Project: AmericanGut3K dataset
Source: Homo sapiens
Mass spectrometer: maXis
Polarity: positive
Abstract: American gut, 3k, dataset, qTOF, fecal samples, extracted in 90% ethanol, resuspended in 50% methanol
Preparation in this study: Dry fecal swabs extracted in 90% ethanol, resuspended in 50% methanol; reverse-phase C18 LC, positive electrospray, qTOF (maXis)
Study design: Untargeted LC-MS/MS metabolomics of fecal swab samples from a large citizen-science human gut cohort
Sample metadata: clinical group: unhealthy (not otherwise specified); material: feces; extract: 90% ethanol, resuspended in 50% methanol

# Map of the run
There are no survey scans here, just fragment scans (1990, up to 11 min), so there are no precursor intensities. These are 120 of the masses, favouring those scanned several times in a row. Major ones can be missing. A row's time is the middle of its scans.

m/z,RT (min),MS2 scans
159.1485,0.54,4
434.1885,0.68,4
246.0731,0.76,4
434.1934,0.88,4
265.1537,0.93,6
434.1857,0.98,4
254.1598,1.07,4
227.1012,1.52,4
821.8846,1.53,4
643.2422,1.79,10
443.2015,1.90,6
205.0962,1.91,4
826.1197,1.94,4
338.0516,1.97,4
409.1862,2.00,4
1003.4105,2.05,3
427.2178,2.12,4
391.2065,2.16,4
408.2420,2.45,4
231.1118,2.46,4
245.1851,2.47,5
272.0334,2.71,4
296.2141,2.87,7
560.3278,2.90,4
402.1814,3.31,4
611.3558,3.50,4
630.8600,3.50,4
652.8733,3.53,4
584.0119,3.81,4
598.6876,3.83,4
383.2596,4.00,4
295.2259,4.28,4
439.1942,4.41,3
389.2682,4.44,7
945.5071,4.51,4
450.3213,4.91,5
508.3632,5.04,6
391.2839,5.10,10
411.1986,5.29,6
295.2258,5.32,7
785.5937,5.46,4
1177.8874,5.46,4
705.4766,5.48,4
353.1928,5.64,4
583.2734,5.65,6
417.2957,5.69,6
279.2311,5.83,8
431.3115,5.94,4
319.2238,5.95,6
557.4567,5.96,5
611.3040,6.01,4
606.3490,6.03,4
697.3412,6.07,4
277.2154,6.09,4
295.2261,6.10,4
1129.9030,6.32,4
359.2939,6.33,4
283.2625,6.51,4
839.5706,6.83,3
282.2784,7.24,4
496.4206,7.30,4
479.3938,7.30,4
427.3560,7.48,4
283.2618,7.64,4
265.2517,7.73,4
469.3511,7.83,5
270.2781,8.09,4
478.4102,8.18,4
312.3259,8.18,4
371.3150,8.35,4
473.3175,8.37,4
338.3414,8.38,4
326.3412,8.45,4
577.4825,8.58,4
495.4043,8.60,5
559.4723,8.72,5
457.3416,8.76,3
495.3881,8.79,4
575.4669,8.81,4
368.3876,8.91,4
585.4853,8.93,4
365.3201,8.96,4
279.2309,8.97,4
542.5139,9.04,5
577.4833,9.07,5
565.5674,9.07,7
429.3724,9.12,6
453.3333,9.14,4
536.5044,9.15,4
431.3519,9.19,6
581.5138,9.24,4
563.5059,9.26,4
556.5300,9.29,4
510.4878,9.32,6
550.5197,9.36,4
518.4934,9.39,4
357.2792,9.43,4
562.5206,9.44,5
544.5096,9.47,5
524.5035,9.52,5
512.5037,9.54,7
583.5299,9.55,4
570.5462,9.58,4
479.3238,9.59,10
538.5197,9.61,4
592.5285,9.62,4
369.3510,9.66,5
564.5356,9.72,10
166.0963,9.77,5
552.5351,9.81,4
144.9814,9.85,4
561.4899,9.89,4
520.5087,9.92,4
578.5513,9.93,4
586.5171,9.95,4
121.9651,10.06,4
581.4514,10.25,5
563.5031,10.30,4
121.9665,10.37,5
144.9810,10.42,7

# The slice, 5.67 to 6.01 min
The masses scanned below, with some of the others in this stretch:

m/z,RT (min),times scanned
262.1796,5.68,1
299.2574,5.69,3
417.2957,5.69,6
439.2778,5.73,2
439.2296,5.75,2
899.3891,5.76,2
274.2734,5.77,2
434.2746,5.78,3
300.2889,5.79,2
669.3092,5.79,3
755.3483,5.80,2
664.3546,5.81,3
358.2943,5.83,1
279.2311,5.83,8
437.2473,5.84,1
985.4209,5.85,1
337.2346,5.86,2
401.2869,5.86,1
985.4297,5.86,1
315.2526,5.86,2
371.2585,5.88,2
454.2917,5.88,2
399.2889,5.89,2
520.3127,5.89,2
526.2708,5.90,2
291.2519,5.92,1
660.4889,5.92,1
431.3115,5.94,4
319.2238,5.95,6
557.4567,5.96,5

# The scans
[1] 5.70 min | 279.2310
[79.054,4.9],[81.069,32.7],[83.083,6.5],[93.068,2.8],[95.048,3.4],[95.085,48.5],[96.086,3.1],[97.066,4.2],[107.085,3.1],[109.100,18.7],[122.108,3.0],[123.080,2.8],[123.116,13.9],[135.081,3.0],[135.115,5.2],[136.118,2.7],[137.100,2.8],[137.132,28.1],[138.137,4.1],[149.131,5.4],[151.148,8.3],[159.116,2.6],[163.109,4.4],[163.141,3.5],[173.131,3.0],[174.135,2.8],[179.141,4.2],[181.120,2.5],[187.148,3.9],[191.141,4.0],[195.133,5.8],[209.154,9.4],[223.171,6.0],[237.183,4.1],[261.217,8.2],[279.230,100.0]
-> The ion is C18H31O2+. Estimated probability 1.00. Class: Fatty Acyls.
Assigned peaks:
- 79.054 C6H7+
- 81.069 C6H9+
- 95.048 C6H7O+
- 95.085 C7H11+
- 97.066 C6H9O+
- 107.085 C8H11+
- 109.100 C8H13+
- 123.080 C8H11O+
- 123.116 C9H15+
- 135.081 C9H11O+
- 135.115 C10H15+
- 137.132 C10H17+
- 149.131 C11H17+
- 151.148 C11H19+
- 179.141 C12H19O+
- 181.120 C11H17O2+ loss of C7H14
- 191.141 C13H19O+ loss of C5H12O
- 209.154 C13H21O2+ loss of C5H10
- 237.183 C15H25O2+ loss of C3H6
- 279.230 precursor

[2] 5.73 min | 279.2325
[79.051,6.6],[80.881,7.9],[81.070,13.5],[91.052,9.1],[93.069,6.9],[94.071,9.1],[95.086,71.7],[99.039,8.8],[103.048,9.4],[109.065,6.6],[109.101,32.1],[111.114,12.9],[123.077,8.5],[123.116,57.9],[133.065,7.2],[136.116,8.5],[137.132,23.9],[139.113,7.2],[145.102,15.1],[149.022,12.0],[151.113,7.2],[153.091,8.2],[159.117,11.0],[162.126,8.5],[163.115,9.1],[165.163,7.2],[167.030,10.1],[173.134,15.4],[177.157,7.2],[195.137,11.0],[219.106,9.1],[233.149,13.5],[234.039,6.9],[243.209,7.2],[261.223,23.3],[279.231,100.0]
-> The ion is C18H31O2+. Estimated probability 0.99.
Assigned peaks:
- 81.070 C6H9+
- 91.052 C7H7+
- 93.069 C7H9+
- 95.086 C7H11+
- 109.065 C7H9O+
- 109.101 C8H13+
- 123.116 C9H15+
- 133.065 C9H9O+
- 137.132 C10H17+
- 153.091 C9H13O2+
- 165.163 C12H21+
- 195.137 C12H19O2+ loss of C6H12
- 243.209 C18H27+ loss of 2 H2O
- 279.231 precursor

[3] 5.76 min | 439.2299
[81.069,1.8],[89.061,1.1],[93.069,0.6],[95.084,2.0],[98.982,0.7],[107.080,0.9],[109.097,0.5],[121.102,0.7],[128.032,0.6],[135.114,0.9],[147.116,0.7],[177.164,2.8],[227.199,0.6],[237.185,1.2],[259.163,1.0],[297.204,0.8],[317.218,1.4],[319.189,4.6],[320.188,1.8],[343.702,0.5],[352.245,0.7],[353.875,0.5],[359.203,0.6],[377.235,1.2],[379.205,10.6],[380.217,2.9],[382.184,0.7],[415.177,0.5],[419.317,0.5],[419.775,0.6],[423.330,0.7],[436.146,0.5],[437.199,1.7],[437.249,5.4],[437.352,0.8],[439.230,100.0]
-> Likely formula C21H36O8 ([M+Na]+, ion C21H36NaO8+). Estimated probability 0.95.
Assigned peaks:
- 81.069 C6H9+
- 93.069 C7H9+
- 121.102 C9H13+
- 147.116 C11H15+
- 177.164 C13H21+
- 227.199 C14H27O2+
- 237.185 C15H25O2+
- 259.163 C15H24NaO2+
- 319.189 C19H27O4+
- 379.205 C19H32NaO6+ loss of C2H4O2
- 439.230 precursor

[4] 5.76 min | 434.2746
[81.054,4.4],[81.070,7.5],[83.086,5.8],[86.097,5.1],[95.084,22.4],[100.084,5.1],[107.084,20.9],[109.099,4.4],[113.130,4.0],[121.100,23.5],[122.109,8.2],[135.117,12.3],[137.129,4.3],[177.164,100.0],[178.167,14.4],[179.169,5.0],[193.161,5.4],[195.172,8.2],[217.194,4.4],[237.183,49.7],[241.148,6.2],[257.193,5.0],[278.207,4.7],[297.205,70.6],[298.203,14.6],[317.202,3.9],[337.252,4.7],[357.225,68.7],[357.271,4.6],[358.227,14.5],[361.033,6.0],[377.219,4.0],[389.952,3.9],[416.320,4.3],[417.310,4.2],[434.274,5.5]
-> Appears at about the same time as scan 3, and together they fit one molecule, C21H36O8, as [M+Na]+ there and [M+NH4]+ here. That would make the ion C21H40NO8+.
Chance of each structure for C21H36O8 [M+NH4]+:
- [7-acetyloxy-4,4-bis(3-acetyloxypropyl)heptyl] acetate, CC(=O)OCCCC(CCCOC(C)=O)(CCCOC(C)=O)CCCOC(C)=O: 0.07
- [(2S,3S,4R)-2,3,4-triacetyloxytridecyl] acetate, CCCCCCCCCC(OC(C)=O)C(OC(C)=O)C(COC(C)=O)OC(C)=O: 0.05
- other: 0.88
Assigned peaks:
- 81.070 C6H9+
- 95.084 C7H11+
- 107.084 C8H11+
- 121.100 C9H13+
- 177.164 C13H21+
- 195.172 C13H23O+
- 217.194 C16H25+
- 237.183 C15H25O2+
- 297.205 C17H29O4+
- 357.225 C19H33O6+ loss of C2H7NO2

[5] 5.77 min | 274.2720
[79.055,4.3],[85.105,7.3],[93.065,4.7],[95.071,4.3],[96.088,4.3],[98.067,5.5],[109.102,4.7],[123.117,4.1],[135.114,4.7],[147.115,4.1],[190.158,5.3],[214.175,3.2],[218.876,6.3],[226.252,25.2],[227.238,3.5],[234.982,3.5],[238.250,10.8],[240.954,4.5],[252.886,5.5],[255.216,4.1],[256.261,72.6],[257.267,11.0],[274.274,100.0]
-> Best ion formula, uncertain: C16H36NO2+. Estimated probability 0.80.
Assigned peaks:
- 109.102 C8H13+
- 123.117 C9H15+
- 226.252 C15H32N+ loss of CH4O2
- 238.250 C16H32N+ loss of 2 H2O
- 256.261 C16H34NO+ loss of H2O
- 274.274 precursor

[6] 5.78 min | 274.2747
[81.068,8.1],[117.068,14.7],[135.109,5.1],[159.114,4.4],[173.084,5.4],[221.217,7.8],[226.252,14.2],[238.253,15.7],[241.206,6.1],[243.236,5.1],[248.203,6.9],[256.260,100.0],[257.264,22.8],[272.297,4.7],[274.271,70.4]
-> Likely formula C16H35NO2 ([M+H]+, ion C16H36NO2+). Estimated probability 0.78.
Assigned peaks:
- 81.068 C6H9+
- 226.252 C15H32N+ loss of CH4O2
- 238.253 C16H32N+ loss of 2 H2O
- 256.260 C16H34NO+ loss of H2O
- 274.271 precursor

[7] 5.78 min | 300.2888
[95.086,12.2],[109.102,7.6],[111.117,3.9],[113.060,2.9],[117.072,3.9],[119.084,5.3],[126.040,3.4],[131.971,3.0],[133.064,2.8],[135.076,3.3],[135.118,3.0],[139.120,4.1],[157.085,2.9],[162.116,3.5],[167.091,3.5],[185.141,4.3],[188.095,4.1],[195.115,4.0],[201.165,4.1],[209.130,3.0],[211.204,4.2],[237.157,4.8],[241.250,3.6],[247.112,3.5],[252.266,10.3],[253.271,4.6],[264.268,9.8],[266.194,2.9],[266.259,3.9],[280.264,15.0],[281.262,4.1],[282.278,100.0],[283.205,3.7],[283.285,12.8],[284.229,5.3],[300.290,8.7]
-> The ion is C18H38NO2+. Estimated probability 1.00.
Assigned peaks:
- 95.086 C7H11+
- 109.102 C8H13+
- 119.084 C9H11+
- 211.204 C14H27O+ loss of C4H11NO
- 252.266 C17H34N+ loss of CH4O2
- 264.268 C18H34N+ loss of 2 H2O
- 282.278 C18H36NO+ loss of H2O
- 300.290 precursor

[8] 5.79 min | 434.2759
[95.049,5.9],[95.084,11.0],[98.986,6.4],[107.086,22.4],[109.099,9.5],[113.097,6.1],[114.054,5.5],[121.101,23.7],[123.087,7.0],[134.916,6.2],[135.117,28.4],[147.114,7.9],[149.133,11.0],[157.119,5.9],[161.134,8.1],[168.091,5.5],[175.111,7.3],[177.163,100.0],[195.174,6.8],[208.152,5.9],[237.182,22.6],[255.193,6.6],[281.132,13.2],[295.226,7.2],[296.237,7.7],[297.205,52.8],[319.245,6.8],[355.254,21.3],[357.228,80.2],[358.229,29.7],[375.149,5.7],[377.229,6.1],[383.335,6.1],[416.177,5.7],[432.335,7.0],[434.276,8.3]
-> Elutes with scan 3, and together they fit one molecule, C21H36O8, as [M+Na]+ there and [M+NH4]+ here. That would make the ion C21H40NO8+.
Chance of each structure for C21H36O8 [M+NH4]+:
- [7-acetyloxy-4,4-bis(3-acetyloxypropyl)heptyl] acetate, CC(=O)OCCCC(CCCOC(C)=O)(CCCOC(C)=O)CCCOC(C)=O: 0.07
- [(2S,3S,4R)-2,3,4-triacetyloxytridecyl] acetate, CCCCCCCCCC(OC(C)=O)C(OC(C)=O)C(COC(C)=O)OC(C)=O: 0.05
- other: 0.88
Assigned peaks:
- 95.049 C6H7O+
- 95.084 C7H11+
- 107.086 C8H11+
- 113.097 C7H13O+
- 121.101 C9H13+
- 135.117 C10H15+
- 149.133 C11H17+
- 175.111 C12H15O+
- 177.163 C13H21+
- 195.174 C13H23O+
- 208.152 C9H22NO4+
- 237.182 C15H25O2+
- 255.193 C15H27O3+
- 295.226 C18H31O3+
- 297.205 C17H29O4+
- 319.245 C17H35O5+
- 357.228 C19H33O6+ loss of C2H7NO2
- 434.276 precursor

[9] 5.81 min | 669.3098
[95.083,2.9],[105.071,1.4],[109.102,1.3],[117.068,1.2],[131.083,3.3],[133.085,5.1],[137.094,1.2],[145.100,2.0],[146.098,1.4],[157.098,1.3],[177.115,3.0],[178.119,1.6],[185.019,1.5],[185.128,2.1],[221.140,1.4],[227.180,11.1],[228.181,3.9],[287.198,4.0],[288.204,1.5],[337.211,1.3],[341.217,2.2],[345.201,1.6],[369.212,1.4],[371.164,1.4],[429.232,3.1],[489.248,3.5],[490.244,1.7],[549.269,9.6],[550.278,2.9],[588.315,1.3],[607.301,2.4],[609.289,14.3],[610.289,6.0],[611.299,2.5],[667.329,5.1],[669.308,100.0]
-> Best ion formula, uncertain: C31H50NaO14+. Estimated probability 0.71.
Assigned peaks:
- 117.068 C9H9+
- 133.085 C6H13O3+
- 137.094 C7H14NaO+
- 145.100 C11H13+
- 185.019 C9H6NaO3+
- 341.217 C15H33O8+
- 345.201 C19H30NaO4+
- 369.212 C16H33O9+
- 371.164 C16H28NaO8+
- 429.232 C18H37O11+
- 489.248 C20H41O13+
- 549.269 C29H41O10+
- 607.301 C30H48NaO11+ loss of CH2O3
- 669.308 precursor

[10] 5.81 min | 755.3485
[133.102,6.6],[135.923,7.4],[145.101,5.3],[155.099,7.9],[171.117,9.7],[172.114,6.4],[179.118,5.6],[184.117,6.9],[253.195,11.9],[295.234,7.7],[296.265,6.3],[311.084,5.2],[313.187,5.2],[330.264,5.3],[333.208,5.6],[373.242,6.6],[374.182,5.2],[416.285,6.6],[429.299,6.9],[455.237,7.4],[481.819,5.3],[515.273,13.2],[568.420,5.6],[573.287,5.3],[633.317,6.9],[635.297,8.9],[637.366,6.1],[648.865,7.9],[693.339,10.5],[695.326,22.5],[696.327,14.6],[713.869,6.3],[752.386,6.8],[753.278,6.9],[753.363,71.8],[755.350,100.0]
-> Precursor loses C2H4O2 to 695.326. By mass alone: 171.117 C13H15+, 145.101 C11H13+, 133.102 C10H13+. No confident formula. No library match.

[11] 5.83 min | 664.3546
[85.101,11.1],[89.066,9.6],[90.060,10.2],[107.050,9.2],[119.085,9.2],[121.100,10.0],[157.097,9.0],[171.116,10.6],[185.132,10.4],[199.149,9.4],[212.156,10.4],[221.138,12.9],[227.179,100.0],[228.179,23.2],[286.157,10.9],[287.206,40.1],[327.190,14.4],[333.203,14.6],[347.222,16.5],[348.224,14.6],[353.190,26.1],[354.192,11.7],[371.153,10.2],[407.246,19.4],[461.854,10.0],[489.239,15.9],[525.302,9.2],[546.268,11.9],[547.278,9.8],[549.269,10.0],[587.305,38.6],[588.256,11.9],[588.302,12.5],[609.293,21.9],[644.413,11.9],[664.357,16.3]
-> Best ion formula, uncertain: C31H54NO14+. This ion alone may not settle the call. Estimated probability 0.79.
Assigned peaks:
- 85.101 C6H13+
- 107.050 C7H7O+
- 119.085 C9H11+
- 121.100 C9H13+
- 171.116 C13H15+
- 185.132 C14H17+
- 221.138 C10H21O5+
- 227.179 C17H23+
- 286.157 C21H20N+
- 333.203 C20H29O4+
- 353.190 C26H25O+
- 371.153 C14H27O11+
- 525.302 C28H45O9+
- 549.269 C29H41O10+
- 587.305 C29H47O12+ loss of C2H7NO2
- 588.302 C28H46NO12+ loss of C3H8O2
- 664.357 precursor

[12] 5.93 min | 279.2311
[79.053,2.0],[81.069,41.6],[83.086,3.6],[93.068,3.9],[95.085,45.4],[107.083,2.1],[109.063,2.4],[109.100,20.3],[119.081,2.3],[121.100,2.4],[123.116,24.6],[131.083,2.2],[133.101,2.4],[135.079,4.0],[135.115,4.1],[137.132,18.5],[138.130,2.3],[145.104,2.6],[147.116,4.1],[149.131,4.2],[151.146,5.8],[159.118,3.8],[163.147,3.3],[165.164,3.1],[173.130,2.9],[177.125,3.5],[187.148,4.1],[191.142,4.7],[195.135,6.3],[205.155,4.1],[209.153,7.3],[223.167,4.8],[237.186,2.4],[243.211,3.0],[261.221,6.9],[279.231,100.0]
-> C18H30O2, [M+H]+: FA 18:3 or an isomer (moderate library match). The chain is known only by its carbons and double bonds.
Assigned peaks:
- 79.053 C6H7+
- 81.069 C6H9+
- 83.086 C6H11+
- 93.068 C7H9+
- 95.085 C7H11+
- 109.100 C8H13+
- 121.100 C9H13+
- 123.116 C9H15+
- 131.083 C10H11+
- 133.101 C10H13+
- 135.115 C10H15+
- 137.132 C10H17+
- 147.116 C11H15+
- 149.131 C11H17+
- 163.147 C12H19+
- 191.142 C13H19O+ loss of C5H12O
- 209.153 C13H21O2+ loss of C5H10
- 223.167 C14H23O2+ loss of C4H8
- 261.221 C18H29O+ loss of H2O
- 279.231 precursor

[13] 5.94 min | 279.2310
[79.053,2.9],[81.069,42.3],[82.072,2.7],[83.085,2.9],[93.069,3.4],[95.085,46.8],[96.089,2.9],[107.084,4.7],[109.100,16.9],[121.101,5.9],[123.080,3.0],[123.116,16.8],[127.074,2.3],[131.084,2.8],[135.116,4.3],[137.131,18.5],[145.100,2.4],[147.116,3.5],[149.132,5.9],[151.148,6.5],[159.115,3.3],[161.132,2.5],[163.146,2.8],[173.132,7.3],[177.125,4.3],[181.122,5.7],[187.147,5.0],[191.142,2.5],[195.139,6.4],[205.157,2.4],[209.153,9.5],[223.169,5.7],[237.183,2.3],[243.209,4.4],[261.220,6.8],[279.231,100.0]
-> C18H30O2, seen as [M+H]+: FA 18:3.
Assigned peaks:
- 79.053 C6H7+
- 81.069 C6H9+
- 83.085 C6H11+
- 93.069 C7H9+
- 95.085 C7H11+
- 107.084 C8H11+
- 109.100 C8H13+
- 121.101 C9H13+
- 123.080 C8H11O+
- 123.116 C9H15+
- 131.084 C10H11+
- 135.116 C10H15+
- 137.131 C10H17+
- 145.100 C11H13+
- 147.116 C11H15+
- 149.132 C11H17+
- 151.148 C11H19+
- 161.132 C12H17+
- 163.146 C12H19+
- 177.125 C12H17O+
- 181.122 C11H17O2+ loss of C7H14
- 191.142 C13H19O+ loss of C5H12O
- 209.153 C13H21O2+ loss of C5H10
- 223.169 C14H23O2+ loss of C4H8
- 243.209 C18H27+ loss of 2 H2O
- 261.220 C18H29O+ loss of H2O
- 279.231 precursor

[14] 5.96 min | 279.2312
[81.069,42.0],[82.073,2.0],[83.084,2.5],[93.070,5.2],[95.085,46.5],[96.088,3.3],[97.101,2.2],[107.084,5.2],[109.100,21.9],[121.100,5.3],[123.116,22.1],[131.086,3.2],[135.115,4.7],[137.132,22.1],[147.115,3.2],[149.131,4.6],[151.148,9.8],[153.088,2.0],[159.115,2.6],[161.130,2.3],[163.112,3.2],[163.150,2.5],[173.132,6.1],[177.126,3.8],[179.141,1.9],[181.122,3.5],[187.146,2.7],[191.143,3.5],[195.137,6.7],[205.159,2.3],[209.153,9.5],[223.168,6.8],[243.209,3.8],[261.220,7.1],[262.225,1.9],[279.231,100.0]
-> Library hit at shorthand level: FA 18:3 | C18H30O2 | [M+H]+. Compound class: fatty acid.
Assigned peaks:
- 81.069 C6H9+
- 83.084 C6H11+
- 93.070 C7H9+
- 95.085 C7H11+
- 97.101 C7H13+
- 107.084 C8H11+
- 109.100 C8H13+
- 121.100 C9H13+
- 123.116 C9H15+
- 131.086 C10H11+
- 135.115 C10H15+
- 137.132 C10H17+
- 147.115 C11H15+
- 149.131 C11H17+
- 151.148 C11H19+
- 163.112 C11H15O+
- 177.126 C12H17O+
- 181.122 C11H17O2+ loss of C7H14
- 191.143 C13H19O+ loss of C5H12O
- 195.137 C12H19O2+ loss of C6H12
- 209.153 C13H21O2+ loss of C5H10
- 223.168 C14H23O2+ loss of C4H8
- 243.209 C18H27+ loss of 2 H2O
- 261.220 C18H29O+ loss of H2O
- 279.231 precursor

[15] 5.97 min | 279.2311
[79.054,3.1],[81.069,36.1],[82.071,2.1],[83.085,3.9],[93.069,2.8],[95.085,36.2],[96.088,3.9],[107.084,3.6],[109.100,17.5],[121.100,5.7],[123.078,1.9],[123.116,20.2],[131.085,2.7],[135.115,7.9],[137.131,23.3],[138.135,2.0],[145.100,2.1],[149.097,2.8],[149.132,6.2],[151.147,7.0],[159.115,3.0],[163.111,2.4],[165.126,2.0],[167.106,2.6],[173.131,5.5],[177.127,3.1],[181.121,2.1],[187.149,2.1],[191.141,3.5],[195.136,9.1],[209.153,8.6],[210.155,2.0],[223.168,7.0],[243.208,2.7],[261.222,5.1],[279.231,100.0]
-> Tentative: FA 18:3 (C18H30O2, [M+H]+). Belongs to fatty acid.
Assigned peaks:
- 79.054 C6H7+
- 81.069 C6H9+
- 83.085 C6H11+
- 93.069 C7H9+
- 95.085 C7H11+
- 107.084 C8H11+
- 109.100 C8H13+
- 121.100 C9H13+
- 123.116 C9H15+
- 131.085 C10H11+
- 135.115 C10H15+
- 137.131 C10H17+
- 145.100 C11H13+
- 149.132 C11H17+
- 151.147 C11H19+
- 163.111 C11H15O+
- 167.106 C10H15O2+
- 177.127 C12H17O+
- 181.121 C11H17O2+ loss of C7H14
- 191.141 C13H19O+ loss of C5H12O
- 195.136 C12H19O2+ loss of C6H12
- 209.153 C13H21O2+ loss of C5H10
- 223.168 C14H23O2+ loss of C4H8
- 243.208 C18H27+ loss of 2 H2O
- 261.222 C18H29O+ loss of H2O
- 279.231 precursor

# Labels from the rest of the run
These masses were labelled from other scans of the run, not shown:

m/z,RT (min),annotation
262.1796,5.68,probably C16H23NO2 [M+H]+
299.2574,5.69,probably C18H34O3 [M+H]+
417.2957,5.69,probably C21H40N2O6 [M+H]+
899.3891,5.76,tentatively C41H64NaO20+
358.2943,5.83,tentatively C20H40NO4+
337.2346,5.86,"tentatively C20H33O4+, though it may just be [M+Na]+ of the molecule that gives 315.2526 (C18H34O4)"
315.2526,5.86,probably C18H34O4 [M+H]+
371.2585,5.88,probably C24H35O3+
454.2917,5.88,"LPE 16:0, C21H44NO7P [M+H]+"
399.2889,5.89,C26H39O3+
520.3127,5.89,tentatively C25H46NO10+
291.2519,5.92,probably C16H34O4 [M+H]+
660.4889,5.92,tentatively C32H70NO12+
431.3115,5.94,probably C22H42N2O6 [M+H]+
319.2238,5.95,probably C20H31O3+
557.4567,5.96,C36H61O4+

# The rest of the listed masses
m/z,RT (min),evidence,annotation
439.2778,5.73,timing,probably [M+Na]+ of the molecule that gives 417.2957 (C21H40N2O6)
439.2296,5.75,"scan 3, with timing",probably [M+Na]+ of the molecule that gives 434.2746 (C21H36O8)
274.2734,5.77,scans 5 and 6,probably C16H35NO2 [M+H]+
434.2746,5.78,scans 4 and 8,probably C21H36O8 [M+NH4]+
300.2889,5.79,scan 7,C18H38NO2+
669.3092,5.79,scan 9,tentatively C31H50NaO14+
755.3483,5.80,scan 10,unknown
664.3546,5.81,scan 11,tentatively C31H54NO14+
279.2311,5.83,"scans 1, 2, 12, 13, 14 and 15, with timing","putatively FA 18:3, C18H30O2 [M+H]+, though it may just be [M+H-2H2O]+ of the molecule that gives 315.2526 (C18H34O4)"
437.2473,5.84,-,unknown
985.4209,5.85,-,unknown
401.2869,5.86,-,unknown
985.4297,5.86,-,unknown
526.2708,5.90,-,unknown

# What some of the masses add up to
- At 5.69 min, 2 masses probably come from one molecule, C21H40N2O6: 417.2957 [M+H]+ and 439.2778 [M+Na]+.
- At 5.78 min, 2 masses probably come from one molecule, C21H36O8: 434.2746 [M+NH4]+ and 439.2296 [M+Na]+.